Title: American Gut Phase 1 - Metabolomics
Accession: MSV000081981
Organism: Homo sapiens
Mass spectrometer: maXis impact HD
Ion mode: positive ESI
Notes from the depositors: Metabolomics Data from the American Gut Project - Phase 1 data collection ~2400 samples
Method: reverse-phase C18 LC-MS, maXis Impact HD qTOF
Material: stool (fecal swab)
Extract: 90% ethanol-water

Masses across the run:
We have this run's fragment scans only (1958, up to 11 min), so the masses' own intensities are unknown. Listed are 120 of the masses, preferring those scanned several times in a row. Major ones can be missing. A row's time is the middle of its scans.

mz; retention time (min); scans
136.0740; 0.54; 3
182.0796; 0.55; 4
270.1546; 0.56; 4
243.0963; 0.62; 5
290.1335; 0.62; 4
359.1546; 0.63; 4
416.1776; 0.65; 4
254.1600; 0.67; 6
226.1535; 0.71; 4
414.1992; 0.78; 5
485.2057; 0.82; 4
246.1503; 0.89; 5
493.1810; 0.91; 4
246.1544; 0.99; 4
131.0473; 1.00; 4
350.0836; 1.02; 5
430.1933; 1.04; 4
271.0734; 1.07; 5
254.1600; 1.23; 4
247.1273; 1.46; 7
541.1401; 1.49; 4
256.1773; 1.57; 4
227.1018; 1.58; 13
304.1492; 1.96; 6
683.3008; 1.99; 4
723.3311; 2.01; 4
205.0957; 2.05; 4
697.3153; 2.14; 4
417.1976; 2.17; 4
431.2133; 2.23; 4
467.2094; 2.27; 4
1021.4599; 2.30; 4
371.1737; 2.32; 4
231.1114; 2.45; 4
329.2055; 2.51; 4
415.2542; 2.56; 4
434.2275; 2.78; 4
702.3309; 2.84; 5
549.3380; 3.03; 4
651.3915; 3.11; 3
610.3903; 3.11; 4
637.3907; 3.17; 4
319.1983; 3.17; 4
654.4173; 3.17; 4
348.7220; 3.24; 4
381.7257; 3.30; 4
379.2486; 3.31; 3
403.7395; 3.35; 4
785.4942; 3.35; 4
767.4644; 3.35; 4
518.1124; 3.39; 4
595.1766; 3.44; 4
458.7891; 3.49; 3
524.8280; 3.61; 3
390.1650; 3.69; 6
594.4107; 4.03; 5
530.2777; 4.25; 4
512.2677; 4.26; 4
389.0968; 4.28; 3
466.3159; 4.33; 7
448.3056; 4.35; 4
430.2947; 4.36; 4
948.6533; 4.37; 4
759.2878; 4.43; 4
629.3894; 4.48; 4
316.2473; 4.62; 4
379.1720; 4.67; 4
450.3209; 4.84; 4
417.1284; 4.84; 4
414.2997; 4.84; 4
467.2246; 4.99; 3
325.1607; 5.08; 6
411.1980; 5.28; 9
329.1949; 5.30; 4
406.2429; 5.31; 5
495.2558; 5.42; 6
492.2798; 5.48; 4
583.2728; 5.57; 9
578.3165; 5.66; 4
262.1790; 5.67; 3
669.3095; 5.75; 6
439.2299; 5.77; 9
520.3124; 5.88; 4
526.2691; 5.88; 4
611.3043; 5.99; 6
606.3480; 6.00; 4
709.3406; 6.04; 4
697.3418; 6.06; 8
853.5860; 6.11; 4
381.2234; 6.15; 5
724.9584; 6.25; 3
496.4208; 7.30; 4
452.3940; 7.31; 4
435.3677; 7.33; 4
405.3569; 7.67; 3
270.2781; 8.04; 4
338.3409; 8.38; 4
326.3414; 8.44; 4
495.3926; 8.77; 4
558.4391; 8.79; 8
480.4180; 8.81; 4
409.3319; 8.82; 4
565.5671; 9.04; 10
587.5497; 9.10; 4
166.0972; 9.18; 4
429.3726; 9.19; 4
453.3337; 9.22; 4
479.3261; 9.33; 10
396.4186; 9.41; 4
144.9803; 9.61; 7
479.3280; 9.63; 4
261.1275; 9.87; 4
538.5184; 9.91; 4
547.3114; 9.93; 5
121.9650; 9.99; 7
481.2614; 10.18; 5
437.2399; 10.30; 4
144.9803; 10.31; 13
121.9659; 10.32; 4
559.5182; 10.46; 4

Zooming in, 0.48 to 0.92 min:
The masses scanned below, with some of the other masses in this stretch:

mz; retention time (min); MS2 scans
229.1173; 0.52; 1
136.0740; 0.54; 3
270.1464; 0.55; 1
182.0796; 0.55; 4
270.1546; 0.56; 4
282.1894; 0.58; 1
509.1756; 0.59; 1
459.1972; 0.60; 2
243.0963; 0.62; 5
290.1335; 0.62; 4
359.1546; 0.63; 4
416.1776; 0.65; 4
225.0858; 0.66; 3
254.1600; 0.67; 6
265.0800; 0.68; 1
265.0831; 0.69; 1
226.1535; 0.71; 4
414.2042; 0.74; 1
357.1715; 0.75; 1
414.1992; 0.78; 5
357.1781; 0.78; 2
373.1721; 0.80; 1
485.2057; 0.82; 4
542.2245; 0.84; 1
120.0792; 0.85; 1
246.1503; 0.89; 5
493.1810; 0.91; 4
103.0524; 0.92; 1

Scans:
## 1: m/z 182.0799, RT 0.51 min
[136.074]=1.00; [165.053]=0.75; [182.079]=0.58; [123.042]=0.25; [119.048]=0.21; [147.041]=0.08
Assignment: Tyrosine, C9H11NO3, [M+H]+, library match (level 2). SMILES NC(Cc1ccc(O)cc1)C(=O)O.
Annotated peaks:
- 182.079: C9H12NO3+ (precursor)
- 165.053: C9H9O3+
- 147.041: C9H7O2+
- 136.074: C8H10NO+
- 123.042: C7H7O2+
- 119.048: C8H7O+

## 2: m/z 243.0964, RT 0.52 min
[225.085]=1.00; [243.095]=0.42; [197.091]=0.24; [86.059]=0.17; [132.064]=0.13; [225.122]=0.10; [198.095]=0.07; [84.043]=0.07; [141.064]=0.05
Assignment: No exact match. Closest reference: PyroGlu-Pro, O=C1CCC(C(=O)N2CCCC2C(=O)O)N1 ([M+H]+ 227.1026), shifted by +15.9949 (+O). 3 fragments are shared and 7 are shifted. That gives C10H14N2O5 ([M+H]+). Treat the relationship as a lead only.
Annotated peaks:
- 243.095: C10H15N2O5+ (precursor)
- 225.085: C10H13N2O4+
- 197.091: C9H13N2O3+
- 132.064: C5H10NO3+
- 86.059: C4H8NO+
- 84.043: C4H6NO+

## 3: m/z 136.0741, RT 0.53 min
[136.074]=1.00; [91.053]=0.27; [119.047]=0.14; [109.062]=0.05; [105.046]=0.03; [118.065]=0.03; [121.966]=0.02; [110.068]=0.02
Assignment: Ion formula C8H10NO+; adduct and structure open. May be an in-source fragment. Estimated probability 1.00.
Annotated peaks:
- 136.074: C8H10NO+ (precursor)
- 119.047: C8H7O+
- 118.065: C8H8N+
- 91.053: C7H7+

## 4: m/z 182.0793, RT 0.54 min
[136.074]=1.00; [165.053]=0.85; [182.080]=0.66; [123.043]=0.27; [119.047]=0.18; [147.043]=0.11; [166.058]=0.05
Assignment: Tyrosine, C9H11NO3, [M+H]+, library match (level 2). SMILES NC(Cc1ccc(O)cc1)C(=O)O Isomers are not excluded. Class: Carboxylic acids and derivatives.
Annotated peaks:
- 182.080: C9H12NO3+ (precursor)
- 165.053: C9H9O3+
- 147.043: C9H7O2+
- 136.074: C8H10NO+
- 123.043: C7H7O2+
- 119.047: C8H7O+

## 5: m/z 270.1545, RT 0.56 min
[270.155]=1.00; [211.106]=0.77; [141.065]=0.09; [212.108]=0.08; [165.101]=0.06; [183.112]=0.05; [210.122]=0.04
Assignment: Ion C11H20N5O3+, likely [M+H]+ of C11H19N5O3; structure open. Estimated probability 0.96.
Annotated peaks:
- 270.155: C11H20N5O3+ (precursor)
- 211.106: C10H15N2O3+
- 210.122: C10H16N3O2+
- 183.112: C9H15N2O2+
- 165.101: C9H13N2O+
- 141.065: C6H9N2O2+
Possible structures for C11H19N5O3 [M+H]+ (probability):
- N=C(N)NCCCC1NC(=O)C2CC(O)CN2C1=O (in silico), p=15%
- NC(N)=NCCCC1NC2CCC(C(=O)O)N2C1=O (in silico), p=3%
- none of these, p=82%

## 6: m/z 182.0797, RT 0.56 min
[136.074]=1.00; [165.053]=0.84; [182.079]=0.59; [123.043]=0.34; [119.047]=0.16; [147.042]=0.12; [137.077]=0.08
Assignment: Neutral formula C9H11NO3 ([M+H]+); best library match Tyrosine, SMILES NC(Cc1ccc(O)cc1)C(=O)O. Belongs to Carboxylic acids and derivatives.
Annotated peaks:
- 182.079: C9H12NO3+ (precursor)
- 165.053: C9H9O3+
- 147.042: C9H7O2+
- 136.074: C8H10NO+
- 123.043: C7H7O2+
- 119.047: C8H7O+

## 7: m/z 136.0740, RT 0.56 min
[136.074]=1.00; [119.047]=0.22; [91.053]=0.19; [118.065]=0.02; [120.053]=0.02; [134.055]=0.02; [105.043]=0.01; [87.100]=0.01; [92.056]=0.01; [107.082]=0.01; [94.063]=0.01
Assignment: Ion formula C8H10NO+; adduct and structure open. May be an in-source fragment. Estimated probability 1.00.
Annotated peaks:
- 136.074: C8H10NO+ (precursor)
- 119.047: C8H7O+
- 118.065: C8H8N+
- 94.063: C6H8N+
- 91.053: C7H7+

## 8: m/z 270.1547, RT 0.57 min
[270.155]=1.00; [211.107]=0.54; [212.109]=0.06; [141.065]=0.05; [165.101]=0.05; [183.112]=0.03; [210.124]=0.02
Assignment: Ion C11H20N5O3+, likely [M+H]+ of C11H19N5O3; structure open. Estimated probability 0.96. Class: Carboxylic acids and derivatives.
Annotated peaks:
- 270.155: C11H20N5O3+ (precursor)
- 211.107: C10H15N2O3+
- 210.124: C10H16N3O2+
- 183.112: C9H15N2O2+
- 165.101: C9H13N2O+
- 141.065: C6H9N2O2+
Possible structures for C11H19N5O3 [M+H]+ (probability):
- N=C(N)NCCCC1NC(=O)C2CC(O)CN2C1=O (in silico), p=15%
- NC(N)=NCCCC1NC2CCC(C(=O)O)N2C1=O (in silico), p=3%
- none of these, p=82%

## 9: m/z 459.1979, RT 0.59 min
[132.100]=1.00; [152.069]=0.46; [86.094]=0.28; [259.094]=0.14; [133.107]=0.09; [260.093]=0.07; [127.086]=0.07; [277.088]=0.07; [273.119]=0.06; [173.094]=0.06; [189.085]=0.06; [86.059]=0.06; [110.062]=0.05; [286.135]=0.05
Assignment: By mass alone: 86.094 C5H12N+, 86.059 C4H8NO+.

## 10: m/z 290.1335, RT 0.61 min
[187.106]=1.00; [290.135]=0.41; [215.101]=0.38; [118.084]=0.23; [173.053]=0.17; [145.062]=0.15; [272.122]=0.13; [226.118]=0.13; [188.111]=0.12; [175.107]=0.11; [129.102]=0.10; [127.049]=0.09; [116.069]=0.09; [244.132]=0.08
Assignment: Tentatively Asp-Gly-Val, CC(C)C(NC(=O)CNC(=O)C(N)CC(=O)O)C(=O)O or a related isomer (C11H19N3O6, [M+H]+). Estimated probability 0.50.
Annotated peaks:
- 290.135: C11H20N3O6+ (precursor)
- 272.122: C11H18N3O5+
- 226.118: C10H16N3O3+
- 215.101: C9H15N2O4+
- 187.106: C8H15N2O3+
- 175.107: C7H15N2O3+
- 173.053: C6H9N2O4+
- 129.102: C6H13N2O+
- 127.049: C5H7N2O2+
- 118.084: C5H12NO2+
- 116.069: C5H10NO2+
Possible structures for C11H19N3O6 [M+H]+ (probability):
- Asp-Gly-Val, CC(C)C(NC(=O)CNC(=O)C(N)CC(=O)O)C(=O)O, p=39%
- Gly-Asp-Val, CC(C)C(NC(=O)C(CC(=O)O)NC(=O)CN)C(=O)O, p=7%
- none of these, p=54%

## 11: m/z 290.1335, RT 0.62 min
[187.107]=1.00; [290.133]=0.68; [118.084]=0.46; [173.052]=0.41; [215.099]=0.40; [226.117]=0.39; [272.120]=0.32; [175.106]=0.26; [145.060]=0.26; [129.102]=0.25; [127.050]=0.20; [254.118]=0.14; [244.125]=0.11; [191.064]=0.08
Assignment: Tentatively Asp-Gly-Val, CC(C)C(NC(=O)CNC(=O)C(N)CC(=O)O)C(=O)O or a related isomer (C11H19N3O6, [M+H]+). Estimated probability 0.51.
Annotated peaks:
- 290.133: C11H20N3O6+ (precursor)
- 272.120: C11H18N3O5+
- 244.125: C10H18N3O4+
- 226.117: C10H16N3O3+
- 215.099: C9H15N2O4+
- 191.064: C6H11N2O5+
- 187.107: C8H15N2O3+
- 175.106: C7H15N2O3+
- 173.052: C6H9N2O4+
- 145.060: C5H9N2O3+
- 129.102: C6H13N2O+
- 127.050: C5H7N2O2+
- 118.084: C5H12NO2+
Possible structures for C11H19N3O6 [M+H]+ (probability):
- Asp-Gly-Val, CC(C)C(NC(=O)CNC(=O)C(N)CC(=O)O)C(=O)O, p=39%
- Gly-Asp-Val, CC(C)C(NC(=O)C(CC(=O)O)NC(=O)CN)C(=O)O, p=7%
- none of these, p=54%

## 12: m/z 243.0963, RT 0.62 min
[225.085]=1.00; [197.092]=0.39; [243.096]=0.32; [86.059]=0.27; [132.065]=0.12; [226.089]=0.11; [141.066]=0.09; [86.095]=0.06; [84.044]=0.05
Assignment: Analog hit: PyroGlu-Pro | O=C1CCC(C(=O)N2CCCC2C(=O)O)N1 | [M+H]+ | delta +15.9949 | +O. 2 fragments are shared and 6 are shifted. Likely C10H14N2O5, observed as [M+H]+. Most simply an extra oxygen (hydroxylated or oxidized form), position undetermined. The scaffold is a hypothesis.
Annotated peaks:
- 243.096: C10H15N2O5+ (precursor)
- 225.085: C10H13N2O4+
- 197.092: C9H13N2O3+
- 132.065: C5H10NO3+
- 86.095: C5H12N+
- 86.059: C4H8NO+
- 84.044: C4H6NO+

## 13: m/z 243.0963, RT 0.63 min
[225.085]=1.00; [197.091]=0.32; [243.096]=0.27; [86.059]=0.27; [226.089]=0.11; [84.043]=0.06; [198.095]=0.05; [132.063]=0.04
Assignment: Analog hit: PyroGlu-Pro | O=C1CCC(C(=O)N2CCCC2C(=O)O)N1 | [M+H]+ | delta +15.9949 | +O. (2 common, 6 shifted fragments) So [M+H]+ of C10H14N2O5. Probably an extra oxygen (hydroxylated or oxidized form); the site is not known. Treat the relationship as a lead only.
Annotated peaks:
- 243.096: C10H15N2O5+ (precursor)
- 225.085: C10H13N2O4+
- 197.091: C9H13N2O3+
- 132.063: C5H10NO3+
- 86.059: C4H8NO+
- 84.043: C4H6NO+

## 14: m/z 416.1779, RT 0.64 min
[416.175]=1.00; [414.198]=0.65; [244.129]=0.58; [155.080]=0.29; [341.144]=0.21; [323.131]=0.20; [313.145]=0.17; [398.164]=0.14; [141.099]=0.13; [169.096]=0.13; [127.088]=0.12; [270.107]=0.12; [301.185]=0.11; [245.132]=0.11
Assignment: Neutral losses: H2O to 398.164, C2H5NO2 to 341.144.

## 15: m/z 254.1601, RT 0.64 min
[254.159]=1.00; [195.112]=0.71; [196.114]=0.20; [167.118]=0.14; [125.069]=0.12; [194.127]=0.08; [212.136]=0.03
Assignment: Tentatively Verpacamide A, NC(N)=NCCCC1NC(=O)C2CCCN2C1=O or a related isomer (C11H19N5O2, [M+H]+). Estimated probability 0.62. Class: Carboxylic acids and derivatives. This scan alone may not settle the call.
Annotated peaks:
- 254.159: C11H20N5O2+ (precursor)
- 212.136: C10H18N3O2+
- 195.112: C10H15N2O2+
- 194.127: C10H16N3O+
- 167.118: C9H15N2O+

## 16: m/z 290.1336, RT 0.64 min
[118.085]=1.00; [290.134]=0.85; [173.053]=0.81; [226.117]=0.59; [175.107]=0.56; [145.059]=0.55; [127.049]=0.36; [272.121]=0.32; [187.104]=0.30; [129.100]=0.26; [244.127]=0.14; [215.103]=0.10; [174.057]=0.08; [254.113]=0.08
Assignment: Ion C11H20N3O6+, likely [M+H]+ of C11H19N3O6; structure open. Estimated probability 0.99.
Annotated peaks:
- 290.134: C11H20N3O6+ (precursor)
- 272.121: C11H18N3O5+
- 254.113: C11H16N3O4+
- 244.127: C10H18N3O4+
- 226.117: C10H16N3O3+
- 215.103: C9H15N2O4+
- 187.104: C8H15N2O3+
- 175.107: C7H15N2O3+
- 173.053: C6H9N2O4+
- 145.059: C5H9N2O3+
- 129.100: C6H13N2O+
- 127.049: C5H7N2O2+
- 118.085: C5H12NO2+
Possible structures for C11H19N3O6 [M+H]+ (probability):
- Asp-Gly-Val, CC(C)C(NC(=O)CNC(=O)C(N)CC(=O)O)C(=O)O, p=49%
- none of these, p=51%

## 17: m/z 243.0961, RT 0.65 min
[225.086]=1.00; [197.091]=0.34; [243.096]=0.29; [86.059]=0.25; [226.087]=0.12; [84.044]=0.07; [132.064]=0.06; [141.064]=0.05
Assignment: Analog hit: PyroGlu-Pro | O=C1CCC(C(=O)N2CCCC2C(=O)O)N1 | [M+H]+ | delta +15.9949 | +O. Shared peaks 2, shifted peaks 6. So [M+H]+ of C10H14N2O5. Suggests an extra oxygen (hydroxylated or oxidized form). The formula is firmer than the structure.
Annotated peaks:
- 243.096: C10H15N2O5+ (precursor)
- 225.086: C10H13N2O4+
- 197.091: C9H13N2O3+
- 132.064: C5H10NO3+
- 86.059: C4H8NO+
- 84.044: C4H6NO+

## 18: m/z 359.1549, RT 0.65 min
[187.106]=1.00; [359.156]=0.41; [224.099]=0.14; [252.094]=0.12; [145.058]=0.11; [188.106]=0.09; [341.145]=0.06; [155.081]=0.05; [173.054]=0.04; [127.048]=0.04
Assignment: By mass alone: 145.058 C5H9N2O3+. Candidate ion formulas, none certain: C14H23N4O7+ 0.28.

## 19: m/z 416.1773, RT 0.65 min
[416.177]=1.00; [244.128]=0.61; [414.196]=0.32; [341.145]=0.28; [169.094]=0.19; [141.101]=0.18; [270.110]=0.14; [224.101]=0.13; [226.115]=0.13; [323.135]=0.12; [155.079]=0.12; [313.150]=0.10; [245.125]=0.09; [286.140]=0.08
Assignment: Neutral losses: C2H5NO2 to 341.145.

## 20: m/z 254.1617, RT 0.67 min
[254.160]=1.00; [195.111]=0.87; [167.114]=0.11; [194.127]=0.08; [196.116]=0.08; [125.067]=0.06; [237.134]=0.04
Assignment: Tentatively Verpacamide A, NC(N)=NCCCC1NC(=O)C2CCCN2C1=O or a related isomer (C11H19N5O2, [M+H]+). Estimated probability 0.59. Class: Carboxylic acids and derivatives.
Annotated peaks:
- 254.160: C11H20N5O2+ (precursor)
- 237.134: C11H17N4O2+
- 195.111: C10H15N2O2+
- 194.127: C10H16N3O+

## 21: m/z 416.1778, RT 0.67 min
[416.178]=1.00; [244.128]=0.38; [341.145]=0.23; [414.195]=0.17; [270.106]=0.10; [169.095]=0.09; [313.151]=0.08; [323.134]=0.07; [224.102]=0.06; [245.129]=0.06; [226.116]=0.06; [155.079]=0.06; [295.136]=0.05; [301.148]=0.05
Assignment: Neutral losses: C2H5NO2 to 341.145.

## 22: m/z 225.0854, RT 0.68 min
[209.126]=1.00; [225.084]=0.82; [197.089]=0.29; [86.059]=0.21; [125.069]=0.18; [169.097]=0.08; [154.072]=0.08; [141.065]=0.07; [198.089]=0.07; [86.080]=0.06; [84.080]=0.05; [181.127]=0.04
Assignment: Elutes with scan 2, and the two masses fit one molecule, C10H14N2O5, as [M+H]+ there and [M+H-H2O]+ here. That would make the ion C10H13N2O4+.

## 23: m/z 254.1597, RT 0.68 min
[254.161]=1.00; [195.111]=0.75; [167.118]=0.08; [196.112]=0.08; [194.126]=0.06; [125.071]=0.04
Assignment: Tentatively Verpacamide A, NC(N)=NCCCC1NC(=O)C2CCCN2C1=O or a related isomer (C11H19N5O2, [M+H]+). Estimated probability 0.58. Class: Carboxylic acids and derivatives.
Annotated peaks:
- 254.161: C11H20N5O2+ (precursor)
- 195.111: C10H15N2O2+
- 194.126: C10H16N3O+
- 167.118: C9H15N2O+
- 125.071: C6H9N2O+

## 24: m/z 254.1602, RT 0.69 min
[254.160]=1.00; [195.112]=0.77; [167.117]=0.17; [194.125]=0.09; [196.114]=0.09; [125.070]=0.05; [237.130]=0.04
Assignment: Tentatively Verpacamide A, NC(N)=NCCCC1NC(=O)C2CCCN2C1=O or a related isomer (C11H19N5O2, [M+H]+). Estimated probability 0.57.
Annotated peaks:
- 254.160: C11H20N5O2+ (precursor)
- 237.130: C11H17N4O2+
- 195.112: C10H15N2O2+
- 167.117: C9H15N2O+
- 125.070: C6H9N2O+

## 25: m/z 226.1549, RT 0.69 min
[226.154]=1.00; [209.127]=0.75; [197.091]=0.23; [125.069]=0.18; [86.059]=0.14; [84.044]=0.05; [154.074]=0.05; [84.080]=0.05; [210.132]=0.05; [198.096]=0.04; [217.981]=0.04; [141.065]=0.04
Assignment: Ion C11H20N3O2+, likely [M+H]+ of C11H19N3O2; structure open. Estimated probability 0.91. Class: Carboxylic acids and derivatives.
Annotated peaks:
- 226.154: C11H20N3O2+ (precursor)
- 209.127: C11H17N2O2+
- 141.065: C6H9N2O2+
- 125.069: C6H9N2O+
- 86.059: C4H8NO+
- 84.080: C5H10N+
- 84.044: C4H6NO+
Possible structures for C11H19N3O2 [M+H]+ (probability):
- NCCCCC1NC(=O)C2CCCN2C1=O, p=40%
- none of these, p=60%

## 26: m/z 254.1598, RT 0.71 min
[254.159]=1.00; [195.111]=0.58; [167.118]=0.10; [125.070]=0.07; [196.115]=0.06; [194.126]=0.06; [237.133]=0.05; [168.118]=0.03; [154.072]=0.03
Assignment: Tentatively Verpacamide A, NC(N)=NCCCC1NC(=O)C2CCCN2C1=O or a related isomer (C11H19N5O2, [M+H]+). Estimated probability 0.57. Class: Carboxylic acids and derivatives.
Annotated peaks:
- 254.159: C11H20N5O2+ (precursor)
- 237.133: C11H17N4O2+
- 195.111: C10H15N2O2+
- 194.126: C10H16N3O+
- 167.118: C9H15N2O+
- 154.072: C5H8N5O+
- 125.070: C6H9N2O+

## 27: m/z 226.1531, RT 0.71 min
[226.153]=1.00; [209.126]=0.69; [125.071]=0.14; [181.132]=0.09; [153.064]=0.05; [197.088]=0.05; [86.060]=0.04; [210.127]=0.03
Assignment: Ion C11H20N3O2+, likely [M+H]+ of C11H19N3O2; structure open. Estimated probability 0.94. Class: Carboxylic acids and derivatives.
Annotated peaks:
- 226.153: C11H20N3O2+ (precursor)
- 209.126: C11H17N2O2+
- 181.132: C10H17N2O+
- 153.064: C7H9N2O2+
- 125.071: C6H9N2O+
- 86.060: C4H8NO+
Possible structures for C11H19N3O2 [M+H]+ (probability):
- NCCCCC1NC(=O)C2CCCN2C1=O, p=40%
- none of these, p=60%

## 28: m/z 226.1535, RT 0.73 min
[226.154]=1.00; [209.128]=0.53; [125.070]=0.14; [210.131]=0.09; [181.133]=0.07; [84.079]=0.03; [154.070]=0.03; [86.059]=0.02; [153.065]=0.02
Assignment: Ion C11H20N3O2+, likely [M+H]+ of C11H19N3O2; structure open. Estimated probability 0.94.
Annotated peaks:
- 226.154: C11H20N3O2+ (precursor)
- 209.128: C11H17N2O2+
- 181.133: C10H17N2O+
- 153.065: C7H9N2O2+
- 125.070: C6H9N2O+
- 86.059: C4H8NO+
- 84.079: C5H10N+
Possible structures for C11H19N3O2 [M+H]+ (probability):
- NCCCCC1NC(=O)C2CCCN2C1=O, p=40%
- none of these, p=60%

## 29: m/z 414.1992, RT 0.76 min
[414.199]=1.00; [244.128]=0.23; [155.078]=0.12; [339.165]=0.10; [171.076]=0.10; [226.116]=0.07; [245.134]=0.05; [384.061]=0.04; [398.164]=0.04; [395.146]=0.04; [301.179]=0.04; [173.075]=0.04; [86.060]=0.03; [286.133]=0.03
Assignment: Neutral losses: C2H5NO2 to 339.165. By mass alone: 86.060 C4H8NO+.

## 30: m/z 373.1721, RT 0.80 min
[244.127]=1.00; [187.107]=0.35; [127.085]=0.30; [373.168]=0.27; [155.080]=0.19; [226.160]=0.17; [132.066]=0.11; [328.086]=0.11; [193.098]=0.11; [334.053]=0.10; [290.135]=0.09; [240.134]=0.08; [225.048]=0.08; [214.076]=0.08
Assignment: Neutral losses: C5H7NO3 to 244.127.

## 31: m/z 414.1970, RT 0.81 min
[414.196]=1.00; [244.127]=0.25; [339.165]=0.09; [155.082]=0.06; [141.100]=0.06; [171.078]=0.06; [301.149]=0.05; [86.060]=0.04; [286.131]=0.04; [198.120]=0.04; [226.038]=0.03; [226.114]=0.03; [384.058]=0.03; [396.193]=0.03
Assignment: Neutral losses: C2H5NO2 to 339.165. By mass alone: 86.060 C4H8NO+.

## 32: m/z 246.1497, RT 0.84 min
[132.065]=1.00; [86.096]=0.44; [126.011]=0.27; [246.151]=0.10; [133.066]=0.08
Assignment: Ion formula probably C15H20NO2+. This scan alone may not settle the call.

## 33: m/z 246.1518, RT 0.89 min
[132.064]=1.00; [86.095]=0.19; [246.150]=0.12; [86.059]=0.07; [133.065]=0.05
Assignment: By mass alone: 86.095 C5H12N+, 86.059 C4H8NO+.

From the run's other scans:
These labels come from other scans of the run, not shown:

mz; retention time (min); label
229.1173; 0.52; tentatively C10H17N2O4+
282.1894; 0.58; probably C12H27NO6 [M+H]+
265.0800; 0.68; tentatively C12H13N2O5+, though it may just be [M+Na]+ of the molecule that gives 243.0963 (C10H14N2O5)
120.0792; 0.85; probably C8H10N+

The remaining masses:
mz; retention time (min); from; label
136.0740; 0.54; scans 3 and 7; C8H10NO+
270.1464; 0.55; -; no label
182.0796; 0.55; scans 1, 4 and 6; putatively Tyrosine, C9H11NO3 [M+H]+
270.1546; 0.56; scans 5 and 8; probably C11H19N5O3 [M+H]+
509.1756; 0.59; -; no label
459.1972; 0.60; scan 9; no label
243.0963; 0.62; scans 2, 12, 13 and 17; probably C10H14N2O5 [M+H]+
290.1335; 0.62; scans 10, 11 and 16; tentatively Asp-Gly-Val or an isomer, C11H19N3O6 [M+H]+
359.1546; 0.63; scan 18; no label
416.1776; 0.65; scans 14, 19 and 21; no label
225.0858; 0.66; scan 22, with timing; probably [M+H-H2O]+ of the molecule that gives 243.0963 (C10H14N2O5)
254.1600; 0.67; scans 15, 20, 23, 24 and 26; tentatively Verpacamide A or an isomer, C11H19N5O2 [M+H]+
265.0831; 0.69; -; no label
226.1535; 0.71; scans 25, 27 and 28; probably C11H19N3O2 [M+H]+
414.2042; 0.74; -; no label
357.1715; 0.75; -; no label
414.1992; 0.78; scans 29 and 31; no label
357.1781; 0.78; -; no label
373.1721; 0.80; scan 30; no label
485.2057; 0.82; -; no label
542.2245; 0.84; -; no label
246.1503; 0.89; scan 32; tentatively C15H20NO2+
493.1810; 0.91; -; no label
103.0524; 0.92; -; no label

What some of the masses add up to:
- At 0.62 min, 2 masses probably come from one molecule, C10H14N2O5: 243.0963 [M+H]+ and 225.0858 [M+H-H2O]+.